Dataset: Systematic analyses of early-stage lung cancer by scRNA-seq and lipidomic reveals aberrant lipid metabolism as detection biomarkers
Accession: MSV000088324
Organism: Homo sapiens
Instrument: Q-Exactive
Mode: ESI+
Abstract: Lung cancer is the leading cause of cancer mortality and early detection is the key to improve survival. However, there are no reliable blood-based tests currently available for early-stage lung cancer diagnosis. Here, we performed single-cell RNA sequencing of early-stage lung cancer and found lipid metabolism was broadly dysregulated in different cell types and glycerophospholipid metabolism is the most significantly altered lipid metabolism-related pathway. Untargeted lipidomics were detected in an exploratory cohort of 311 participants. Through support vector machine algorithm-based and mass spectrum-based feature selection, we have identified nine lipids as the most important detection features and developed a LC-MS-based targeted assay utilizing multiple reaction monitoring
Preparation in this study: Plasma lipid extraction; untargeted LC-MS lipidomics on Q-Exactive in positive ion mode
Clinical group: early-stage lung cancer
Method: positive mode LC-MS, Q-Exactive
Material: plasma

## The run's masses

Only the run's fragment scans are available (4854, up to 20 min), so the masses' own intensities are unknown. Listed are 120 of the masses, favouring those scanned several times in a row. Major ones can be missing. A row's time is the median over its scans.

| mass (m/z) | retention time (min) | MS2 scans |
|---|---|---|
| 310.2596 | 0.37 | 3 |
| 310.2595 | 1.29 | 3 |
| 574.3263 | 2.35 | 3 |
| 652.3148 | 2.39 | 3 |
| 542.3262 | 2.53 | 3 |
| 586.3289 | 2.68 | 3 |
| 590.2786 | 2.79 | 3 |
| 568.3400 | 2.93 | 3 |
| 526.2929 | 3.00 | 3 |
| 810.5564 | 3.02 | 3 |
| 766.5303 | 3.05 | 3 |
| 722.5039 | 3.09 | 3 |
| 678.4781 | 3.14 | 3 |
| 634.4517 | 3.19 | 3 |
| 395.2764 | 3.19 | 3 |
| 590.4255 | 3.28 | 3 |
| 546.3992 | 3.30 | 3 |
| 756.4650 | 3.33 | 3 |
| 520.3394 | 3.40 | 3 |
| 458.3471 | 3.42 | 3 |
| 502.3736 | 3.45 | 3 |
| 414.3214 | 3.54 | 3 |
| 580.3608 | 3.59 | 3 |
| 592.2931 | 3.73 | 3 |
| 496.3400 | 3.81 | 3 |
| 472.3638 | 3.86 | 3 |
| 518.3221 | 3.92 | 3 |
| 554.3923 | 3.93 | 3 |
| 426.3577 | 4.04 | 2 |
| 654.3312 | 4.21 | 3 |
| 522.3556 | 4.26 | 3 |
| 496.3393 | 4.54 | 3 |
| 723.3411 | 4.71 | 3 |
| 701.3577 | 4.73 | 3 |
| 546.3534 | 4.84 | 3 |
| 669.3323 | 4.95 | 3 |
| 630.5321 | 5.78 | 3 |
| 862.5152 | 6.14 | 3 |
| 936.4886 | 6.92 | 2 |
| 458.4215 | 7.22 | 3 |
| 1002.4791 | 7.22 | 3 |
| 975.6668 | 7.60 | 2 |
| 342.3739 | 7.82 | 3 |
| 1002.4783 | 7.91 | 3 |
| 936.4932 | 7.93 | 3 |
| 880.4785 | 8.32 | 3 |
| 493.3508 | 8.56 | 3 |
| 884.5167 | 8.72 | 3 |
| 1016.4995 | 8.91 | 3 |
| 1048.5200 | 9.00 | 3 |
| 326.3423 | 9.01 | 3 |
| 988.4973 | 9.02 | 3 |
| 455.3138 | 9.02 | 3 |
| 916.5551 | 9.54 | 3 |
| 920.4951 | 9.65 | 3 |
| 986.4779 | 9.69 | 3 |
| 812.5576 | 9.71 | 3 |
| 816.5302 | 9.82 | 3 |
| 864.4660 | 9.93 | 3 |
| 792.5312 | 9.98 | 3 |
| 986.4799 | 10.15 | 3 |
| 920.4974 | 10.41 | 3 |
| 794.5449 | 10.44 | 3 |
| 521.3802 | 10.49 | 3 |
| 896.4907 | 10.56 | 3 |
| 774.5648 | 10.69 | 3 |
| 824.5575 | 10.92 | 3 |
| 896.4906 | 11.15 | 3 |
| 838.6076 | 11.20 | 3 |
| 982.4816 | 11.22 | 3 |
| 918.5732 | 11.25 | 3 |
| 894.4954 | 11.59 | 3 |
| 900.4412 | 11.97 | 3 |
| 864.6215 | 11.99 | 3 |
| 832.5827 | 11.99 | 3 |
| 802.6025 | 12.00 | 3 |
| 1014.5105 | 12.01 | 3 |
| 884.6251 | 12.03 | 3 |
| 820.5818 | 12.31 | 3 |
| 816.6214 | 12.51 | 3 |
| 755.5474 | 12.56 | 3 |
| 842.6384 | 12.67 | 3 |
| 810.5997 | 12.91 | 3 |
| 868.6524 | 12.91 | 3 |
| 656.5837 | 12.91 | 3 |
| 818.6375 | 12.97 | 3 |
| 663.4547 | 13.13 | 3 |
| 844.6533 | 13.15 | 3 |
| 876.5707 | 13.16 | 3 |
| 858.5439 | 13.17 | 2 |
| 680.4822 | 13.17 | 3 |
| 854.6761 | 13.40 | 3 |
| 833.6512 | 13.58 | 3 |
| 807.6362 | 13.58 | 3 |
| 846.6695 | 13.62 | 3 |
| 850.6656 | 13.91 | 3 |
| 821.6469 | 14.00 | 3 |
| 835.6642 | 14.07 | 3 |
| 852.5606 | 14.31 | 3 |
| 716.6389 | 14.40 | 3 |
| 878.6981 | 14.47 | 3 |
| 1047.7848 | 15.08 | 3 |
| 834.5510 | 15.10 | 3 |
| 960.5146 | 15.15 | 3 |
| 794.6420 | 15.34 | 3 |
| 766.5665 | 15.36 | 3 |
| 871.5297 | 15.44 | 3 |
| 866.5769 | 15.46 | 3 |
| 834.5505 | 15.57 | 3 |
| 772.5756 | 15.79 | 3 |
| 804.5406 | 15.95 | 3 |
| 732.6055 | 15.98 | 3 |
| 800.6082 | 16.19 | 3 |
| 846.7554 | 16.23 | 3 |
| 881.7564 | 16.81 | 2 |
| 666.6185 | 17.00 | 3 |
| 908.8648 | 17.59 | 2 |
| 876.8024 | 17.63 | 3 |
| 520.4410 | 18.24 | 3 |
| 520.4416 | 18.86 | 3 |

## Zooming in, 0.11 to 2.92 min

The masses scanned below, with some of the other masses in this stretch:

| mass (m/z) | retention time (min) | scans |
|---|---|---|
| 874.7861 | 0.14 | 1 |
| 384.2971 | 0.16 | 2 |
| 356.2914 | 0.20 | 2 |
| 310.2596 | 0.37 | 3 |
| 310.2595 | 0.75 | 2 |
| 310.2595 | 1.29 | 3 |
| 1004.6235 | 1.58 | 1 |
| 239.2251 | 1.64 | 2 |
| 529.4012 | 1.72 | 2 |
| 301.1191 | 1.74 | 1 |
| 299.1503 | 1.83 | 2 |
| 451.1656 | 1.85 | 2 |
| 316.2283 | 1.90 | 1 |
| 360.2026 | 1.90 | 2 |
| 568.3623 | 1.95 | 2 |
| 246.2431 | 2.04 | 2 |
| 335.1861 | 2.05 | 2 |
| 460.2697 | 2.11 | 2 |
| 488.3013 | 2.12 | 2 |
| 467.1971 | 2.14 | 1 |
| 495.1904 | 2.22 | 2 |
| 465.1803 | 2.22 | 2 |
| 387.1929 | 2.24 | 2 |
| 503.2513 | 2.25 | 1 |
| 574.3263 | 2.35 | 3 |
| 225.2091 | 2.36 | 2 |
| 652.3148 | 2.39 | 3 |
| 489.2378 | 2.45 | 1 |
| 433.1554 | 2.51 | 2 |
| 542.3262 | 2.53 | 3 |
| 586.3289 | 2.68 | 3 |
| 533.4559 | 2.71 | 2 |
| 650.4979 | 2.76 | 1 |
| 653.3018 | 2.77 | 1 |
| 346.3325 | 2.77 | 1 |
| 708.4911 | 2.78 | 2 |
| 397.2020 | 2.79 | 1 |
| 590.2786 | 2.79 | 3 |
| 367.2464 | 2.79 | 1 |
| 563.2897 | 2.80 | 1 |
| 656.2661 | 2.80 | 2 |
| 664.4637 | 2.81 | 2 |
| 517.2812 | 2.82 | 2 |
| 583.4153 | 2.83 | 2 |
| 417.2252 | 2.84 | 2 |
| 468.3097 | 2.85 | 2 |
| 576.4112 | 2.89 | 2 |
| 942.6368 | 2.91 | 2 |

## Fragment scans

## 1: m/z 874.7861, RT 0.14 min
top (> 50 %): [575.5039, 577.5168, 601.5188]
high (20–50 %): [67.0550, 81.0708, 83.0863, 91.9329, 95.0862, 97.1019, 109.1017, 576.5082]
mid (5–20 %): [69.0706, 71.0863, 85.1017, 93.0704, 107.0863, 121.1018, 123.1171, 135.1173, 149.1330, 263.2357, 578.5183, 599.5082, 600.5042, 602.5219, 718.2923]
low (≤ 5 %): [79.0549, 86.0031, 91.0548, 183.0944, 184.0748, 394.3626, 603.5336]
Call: Lipid: TG 52:3 (C55H100O6, [M+NH4]+).
Annotated peaks:
  m/z 67.0550 C5H7+
  m/z 69.0706 C5H9+
  m/z 71.0863 C5H11+
  m/z 79.0549 C6H7+
  m/z 81.0708 C6H9+
  m/z 83.0863 C6H11+
  m/z 85.1017 C6H13+
  m/z 93.0704 C7H9+
  m/z 95.0862 C7H11+
  m/z 97.1019 C7H13+
  m/z 107.0863 C8H11+
  m/z 109.1017 C8H13+
  m/z 121.1018 C9H13+
  m/z 123.1171 C9H15+
  m/z 135.1173 C10H15+
  m/z 149.1330 C11H17+
  m/z 575.5039 C37H67O4+
  m/z 601.5188 C39H69O4+
  m/z 603.5336 C39H71O4+

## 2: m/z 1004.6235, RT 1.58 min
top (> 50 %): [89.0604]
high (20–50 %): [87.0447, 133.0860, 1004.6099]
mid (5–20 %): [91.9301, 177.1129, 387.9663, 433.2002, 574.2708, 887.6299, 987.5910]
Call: [M+NH4]+ of C44H90O23, probably OCCOCCOCCOCCOCCOCCOCCOCCOCCOCCOCCOCCOCCOCCOCCOCCOCCOCCOCCOCCOCCOCCO. Likely class: Organooxygen compounds.
Annotated peaks:
  m/z 87.0447 C4H7O2+
  m/z 89.0604 C4H9O2+
  m/z 133.0860 C6H13O3+
  m/z 177.1129 C8H17O4+
Chance of each structure for C44H90O23 [M+NH4]+:
  0.73 OCCOCCOCCOCCOCCOCCOCCOCCOCCOCCOCCOCCOCCOCCOCCOCCOCCOCCOCCOCCOCCOCCO
  0.27 not listed

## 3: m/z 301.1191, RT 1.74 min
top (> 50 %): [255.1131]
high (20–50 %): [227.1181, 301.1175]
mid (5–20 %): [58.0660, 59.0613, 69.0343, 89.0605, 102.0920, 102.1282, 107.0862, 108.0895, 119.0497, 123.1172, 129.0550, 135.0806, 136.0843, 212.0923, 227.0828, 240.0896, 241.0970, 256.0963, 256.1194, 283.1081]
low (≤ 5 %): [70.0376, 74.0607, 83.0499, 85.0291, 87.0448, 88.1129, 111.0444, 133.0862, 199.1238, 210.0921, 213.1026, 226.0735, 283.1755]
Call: Composition C16H17N2O4+; not identified further.
Annotated peaks:
  m/z 58.0660 C3H8N+
  m/z 59.0613 C2H7N2+
  m/z 69.0343 C4H5O+
  m/z 83.0499 C5H7O+
  m/z 85.0291 C4H5O2+
  m/z 107.0862 C8H11+ (loss of C8H6N2O4)
  m/z 119.0497 C8H7O+ (loss of C8H10N2O3)
  m/z 129.0550 C6H9O3+ (loss of C10H8N2O)
  m/z 135.0806 C9H11O+ (loss of C7H6N2O3)
  m/z 210.0921 C14H12NO+ (loss of C2H5NO3)
  m/z 212.0923 C10H14NO4+ (loss of C6H3N)
  m/z 227.0828 C13H11N2O2+ (loss of C3H6O2)
  m/z 227.1181 C14H15N2O+ (loss of C2H2O3)
  m/z 241.0970 C14H13N2O2+ (loss of C2H4O2)
  m/z 255.1131 C15H15N2O2+ (loss of CH2O2)
  m/z 256.0963 C15H14NO3+ (loss of CH3NO)
  m/z 283.1081 C16H15N2O3+ (loss of H2O)
  m/z 301.1175 precursor

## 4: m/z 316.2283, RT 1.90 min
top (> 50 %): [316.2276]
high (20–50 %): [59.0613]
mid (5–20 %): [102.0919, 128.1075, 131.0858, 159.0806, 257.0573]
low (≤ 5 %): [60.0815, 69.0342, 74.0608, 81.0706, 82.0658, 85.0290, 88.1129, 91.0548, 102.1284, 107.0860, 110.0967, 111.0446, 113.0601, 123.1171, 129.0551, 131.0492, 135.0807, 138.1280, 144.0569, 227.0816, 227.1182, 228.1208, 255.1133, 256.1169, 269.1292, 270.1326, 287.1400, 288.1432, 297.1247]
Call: Small ions: 138.1280 C9H16N+, 131.0858 C10H11+, 123.1171 C9H15+, 110.0967 C7H12N+, 107.0860 C8H11+, 102.1284 C6H16N+, 91.0548 C7H7+, 88.1129 C5H14N+, 85.0290 C4H5O2+, 82.0658 C5H8N+, 81.0706 C6H9+, 74.0608 C3H8NO+, 60.0815 C3H10N+, 59.0613 C2H7N2+. Commonly read as 85.0290 (the acylcarnitine marker), though other structures fit.

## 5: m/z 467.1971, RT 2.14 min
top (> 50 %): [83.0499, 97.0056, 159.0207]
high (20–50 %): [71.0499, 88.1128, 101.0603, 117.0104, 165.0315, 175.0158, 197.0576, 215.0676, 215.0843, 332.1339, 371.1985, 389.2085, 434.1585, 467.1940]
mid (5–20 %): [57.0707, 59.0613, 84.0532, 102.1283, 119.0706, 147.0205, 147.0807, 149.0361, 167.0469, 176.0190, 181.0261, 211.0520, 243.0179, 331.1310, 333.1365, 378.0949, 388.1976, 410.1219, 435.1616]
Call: Small ions: 119.0706 C5H11O3+, 102.1283 C6H16N+, 88.1128 C5H14N+, 71.0499 C4H7O+, 59.0613 C2H7N2+, 57.0707 C4H9+.

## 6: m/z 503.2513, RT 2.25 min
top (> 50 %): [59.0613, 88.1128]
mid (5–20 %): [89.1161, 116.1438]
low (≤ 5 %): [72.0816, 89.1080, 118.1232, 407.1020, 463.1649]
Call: Small ions: 116.1438 C7H18N+, 88.1128 C5H14N+, 59.0613 C2H7N2+.

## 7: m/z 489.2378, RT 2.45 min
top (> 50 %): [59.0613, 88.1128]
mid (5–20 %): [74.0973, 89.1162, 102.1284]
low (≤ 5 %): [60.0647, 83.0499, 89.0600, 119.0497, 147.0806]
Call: Composition C22H43KO7P+; not identified further. Another ion of the same compound would help confirm this. Much of the strong signal is not assigned to this ion.

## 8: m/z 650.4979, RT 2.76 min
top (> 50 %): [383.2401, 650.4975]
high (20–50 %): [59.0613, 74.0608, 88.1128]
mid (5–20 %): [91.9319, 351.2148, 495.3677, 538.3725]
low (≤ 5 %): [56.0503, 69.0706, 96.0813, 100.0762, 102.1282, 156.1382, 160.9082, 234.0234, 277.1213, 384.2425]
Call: Small ions: 88.1128 C5H14N+, 74.0608 C3H8NO+, 59.0613 C2H7N2+.

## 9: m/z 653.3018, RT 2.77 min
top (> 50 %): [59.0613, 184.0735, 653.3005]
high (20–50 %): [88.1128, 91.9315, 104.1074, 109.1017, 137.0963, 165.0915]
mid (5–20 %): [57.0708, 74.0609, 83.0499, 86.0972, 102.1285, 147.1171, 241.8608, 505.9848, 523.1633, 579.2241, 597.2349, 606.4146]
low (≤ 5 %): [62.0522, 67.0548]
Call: Tentative formulas, best first: C40H42N2NaO5+ 0.14. Small ions: 147.1171 C11H15+, 109.1017 C8H13+, 104.1074 C5H14NO+, 102.1285 C6H16N+, 88.1128 C5H14N+, 86.0972 C5H12N+, 74.0609 C3H8NO+, 67.0548 C5H7+, 59.0613 C2H7N2+, 57.0708 C4H9+. Commonly read as 104.1074 (choline), though other structures fit.

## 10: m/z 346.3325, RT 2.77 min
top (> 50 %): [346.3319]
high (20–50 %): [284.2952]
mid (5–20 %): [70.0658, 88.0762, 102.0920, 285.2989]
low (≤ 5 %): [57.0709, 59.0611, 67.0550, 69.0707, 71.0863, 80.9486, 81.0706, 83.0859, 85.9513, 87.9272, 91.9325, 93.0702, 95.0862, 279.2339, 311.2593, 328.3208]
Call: Tentatively 2-[2-(2-hydroxyethoxy)ethyl-tetradecylamino]ethanol, CCCCCCCCCCCCCCN(CCO)CCOCCO or a related isomer (C20H43NO3, [M+H]+).
Annotated peaks:
  m/z 57.0709 C4H9+
  m/z 67.0550 C5H7+
  m/z 70.0658 C4H8N+
  m/z 71.0863 C5H11+
  m/z 81.0706 C6H9+
  m/z 88.0762 C4H10NO+
  m/z 95.0862 C7H11+
  m/z 102.0920 C5H12NO+
  m/z 284.2952 C18H38NO+ (loss of C2H6O2)
  m/z 328.3208 C20H42NO2+ (loss of H2O)
  m/z 346.3319 precursor

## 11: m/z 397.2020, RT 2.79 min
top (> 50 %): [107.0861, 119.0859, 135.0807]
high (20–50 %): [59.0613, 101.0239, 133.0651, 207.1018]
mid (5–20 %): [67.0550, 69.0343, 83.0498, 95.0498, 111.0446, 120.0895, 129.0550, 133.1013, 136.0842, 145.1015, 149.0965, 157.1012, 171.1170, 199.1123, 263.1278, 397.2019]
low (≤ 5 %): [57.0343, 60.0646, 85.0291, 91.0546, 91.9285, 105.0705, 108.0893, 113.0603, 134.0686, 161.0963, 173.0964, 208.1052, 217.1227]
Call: C24H29O5+; most likely C24H28O5 as [M+H]+. No structure assigned.
Annotated peaks:
  m/z 67.0550 C5H7+
  m/z 69.0343 C4H5O+
  m/z 83.0498 C5H7O+
  m/z 85.0291 C4H5O2+
  m/z 91.0546 C7H7+
  m/z 95.0498 C6H7O+
  m/z 101.0239 C4H5O3+
  m/z 105.0705 C8H9+
  m/z 107.0861 C8H11+
  m/z 111.0446 C6H7O2+
  m/z 113.0603 C6H9O2+
  m/z 119.0859 C9H11+
  m/z 129.0550 C6H9O3+
  m/z 133.0651 C9H9O+
  m/z 133.1013 C10H13+
  m/z 135.0807 C9H11O+
  m/z 145.1015 C11H13+
  m/z 149.0965 C10H13O+
  m/z 157.1012 C12H13+
  m/z 171.1170 C13H15+
  m/z 199.1123 C14H15O+ (loss of C10H14O4)
  m/z 207.1018 C12H15O3+ (loss of C12H14O2)
  m/z 263.1278 C15H19O4+ (loss of C9H10O)
  m/z 397.2019 precursor

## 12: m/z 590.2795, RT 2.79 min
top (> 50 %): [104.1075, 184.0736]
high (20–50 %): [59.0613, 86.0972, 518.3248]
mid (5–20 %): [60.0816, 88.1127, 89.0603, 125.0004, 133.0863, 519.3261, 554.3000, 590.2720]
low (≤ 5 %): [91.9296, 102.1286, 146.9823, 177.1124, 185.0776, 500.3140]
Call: Tentative formulas, best first: C32H45KN3O3S+ 0.55. If right, neutral C32H45N3O3S, [M+K]+. Under C32H45KN3O3S+: fragment formulas: 125.0004 C4H6KO2+, 104.1075 C5H14NO+, 88.1127 C5H14N+, 86.0972 C5H12N+, 60.0816 C3H10N+, 59.0613 C2H7N2+.

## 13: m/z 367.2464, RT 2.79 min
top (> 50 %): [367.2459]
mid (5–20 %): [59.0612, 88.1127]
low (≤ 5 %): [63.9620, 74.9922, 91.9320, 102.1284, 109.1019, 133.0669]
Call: Ion formula probably C19H36NaO5+. Another ion of the same compound would help confirm this.

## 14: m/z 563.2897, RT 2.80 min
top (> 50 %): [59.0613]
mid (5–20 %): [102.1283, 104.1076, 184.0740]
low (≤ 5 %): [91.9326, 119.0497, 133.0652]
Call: Small ions: 104.1076 C5H14NO+, 102.1283 C6H16N+, 59.0613 C2H7N2+.

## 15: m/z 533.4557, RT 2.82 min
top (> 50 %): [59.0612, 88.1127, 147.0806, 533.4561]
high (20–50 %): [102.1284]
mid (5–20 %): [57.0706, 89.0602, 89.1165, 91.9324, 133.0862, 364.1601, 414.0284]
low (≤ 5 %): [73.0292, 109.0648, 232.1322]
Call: Composition C32H62NaO4+; not identified further. Another ion of the same compound would help confirm this. Much of the strong signal is not assigned to this ion.

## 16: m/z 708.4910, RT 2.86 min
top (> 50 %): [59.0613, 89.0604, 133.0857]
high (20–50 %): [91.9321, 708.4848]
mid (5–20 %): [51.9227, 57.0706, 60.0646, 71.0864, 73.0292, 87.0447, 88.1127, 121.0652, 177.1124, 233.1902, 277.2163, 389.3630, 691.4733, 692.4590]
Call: Ion formula probably C36H70NO12+.
Annotated peaks:
  m/z 57.0706 C4H9+
  m/z 71.0864 C5H11+
  m/z 73.0292 C3H5O2+
  m/z 87.0447 C4H7O2+
  m/z 89.0604 C4H9O2+
  m/z 121.0652 C8H9O+
  m/z 133.0857 C6H13O3+
  m/z 177.1124 C8H17O4+
  m/z 233.1902 C16H25O+
  m/z 277.2163 C18H29O2+
  m/z 389.3630 C23H49O4+
  m/z 692.4590 C35H66NO12+ (loss of CH4)
  m/z 708.4848 precursor
Chance of each structure for C36H66O12 [M+NH4]+:
  0.44 Octoxynol-11, CC(C)(C)CC(C)(C)c1ccc(OCCOCCOCCOCCOCCOCCOCCOCCOCCOCCOCCO)cc1
  0.04 CCCCCCCCc1ccc(OCCOCCOCCOCCOCCOCCOCCOCCOCCOCCOCCO)cc1
  0.52 not listed

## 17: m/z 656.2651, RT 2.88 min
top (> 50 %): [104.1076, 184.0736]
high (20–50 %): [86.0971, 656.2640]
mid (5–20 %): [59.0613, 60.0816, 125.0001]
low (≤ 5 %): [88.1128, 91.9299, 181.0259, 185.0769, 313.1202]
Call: Small ions: 104.1076 C5H14NO+, 86.0971 C5H12N+, 60.0816 C3H10N+, 59.0613 C2H7N2+. Commonly read as 104.1076 (choline), though other structures fit.

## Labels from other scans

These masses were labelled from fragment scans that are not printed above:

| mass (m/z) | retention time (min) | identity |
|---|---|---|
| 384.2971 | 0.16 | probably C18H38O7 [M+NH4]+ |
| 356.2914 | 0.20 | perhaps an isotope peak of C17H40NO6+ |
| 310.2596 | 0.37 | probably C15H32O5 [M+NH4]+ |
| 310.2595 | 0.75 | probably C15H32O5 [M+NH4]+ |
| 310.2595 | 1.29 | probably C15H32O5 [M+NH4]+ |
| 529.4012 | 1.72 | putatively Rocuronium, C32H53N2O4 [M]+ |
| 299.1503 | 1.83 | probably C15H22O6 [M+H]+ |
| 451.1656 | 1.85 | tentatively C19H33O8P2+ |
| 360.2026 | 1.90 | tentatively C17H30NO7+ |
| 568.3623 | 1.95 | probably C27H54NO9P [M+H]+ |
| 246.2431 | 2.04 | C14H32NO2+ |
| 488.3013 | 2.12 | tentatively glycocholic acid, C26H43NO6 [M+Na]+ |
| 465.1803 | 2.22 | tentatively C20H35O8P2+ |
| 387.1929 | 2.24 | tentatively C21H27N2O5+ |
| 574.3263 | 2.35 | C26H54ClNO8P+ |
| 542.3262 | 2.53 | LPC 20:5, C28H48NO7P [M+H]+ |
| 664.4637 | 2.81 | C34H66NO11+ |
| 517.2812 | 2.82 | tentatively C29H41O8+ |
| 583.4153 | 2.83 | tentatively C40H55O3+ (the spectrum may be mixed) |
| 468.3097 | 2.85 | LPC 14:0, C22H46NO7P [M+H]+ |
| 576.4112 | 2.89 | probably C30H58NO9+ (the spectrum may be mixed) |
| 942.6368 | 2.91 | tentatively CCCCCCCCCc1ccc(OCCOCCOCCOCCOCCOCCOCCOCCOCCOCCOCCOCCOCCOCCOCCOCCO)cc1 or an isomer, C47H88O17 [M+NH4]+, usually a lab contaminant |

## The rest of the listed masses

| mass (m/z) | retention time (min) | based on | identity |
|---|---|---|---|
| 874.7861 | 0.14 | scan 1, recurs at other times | TG 52:3, C55H100O6 [M+NH4]+ (perhaps background, or a peak's tail) |
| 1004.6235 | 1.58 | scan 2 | likely OCCOCCOCCOCCOCCOCCOCCOCCOCCOCCOCCOCCOCCOCCOCCOCCOCCOCCOCCOCCOCCOCCO, C44H90O23 [M+NH4]+, usually a lab contaminant |
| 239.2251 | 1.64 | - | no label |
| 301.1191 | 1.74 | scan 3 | C16H17N2O4+ |
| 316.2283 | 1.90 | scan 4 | no label |
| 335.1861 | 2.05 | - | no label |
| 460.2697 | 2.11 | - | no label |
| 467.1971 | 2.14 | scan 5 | no label |
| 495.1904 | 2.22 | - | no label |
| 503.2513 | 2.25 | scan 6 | no label |
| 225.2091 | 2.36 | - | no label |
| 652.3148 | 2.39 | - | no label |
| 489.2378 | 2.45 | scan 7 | probably C22H43KO7P+ (the spectrum may be mixed) |
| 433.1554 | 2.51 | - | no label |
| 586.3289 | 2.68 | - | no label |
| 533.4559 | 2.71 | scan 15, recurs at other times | probably C32H62NaO4+ (the spectrum may be mixed) (perhaps background, or a peak's tail) |
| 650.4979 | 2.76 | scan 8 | no label |
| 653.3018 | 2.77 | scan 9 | no label |
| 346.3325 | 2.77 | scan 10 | tentatively 2-[2-(2-hydroxyethoxy)ethyl-tetradecylamino]ethanol or an isomer, C20H43NO3 [M+H]+, usually a lab contaminant |
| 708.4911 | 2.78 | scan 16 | tentatively C36H70NO12+ |
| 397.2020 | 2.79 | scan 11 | probably C24H28O5 [M+H]+ |
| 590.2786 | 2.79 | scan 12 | no label |
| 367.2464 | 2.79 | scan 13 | tentatively C19H36NaO5+ |
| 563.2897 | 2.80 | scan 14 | no label |
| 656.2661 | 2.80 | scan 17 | no label |
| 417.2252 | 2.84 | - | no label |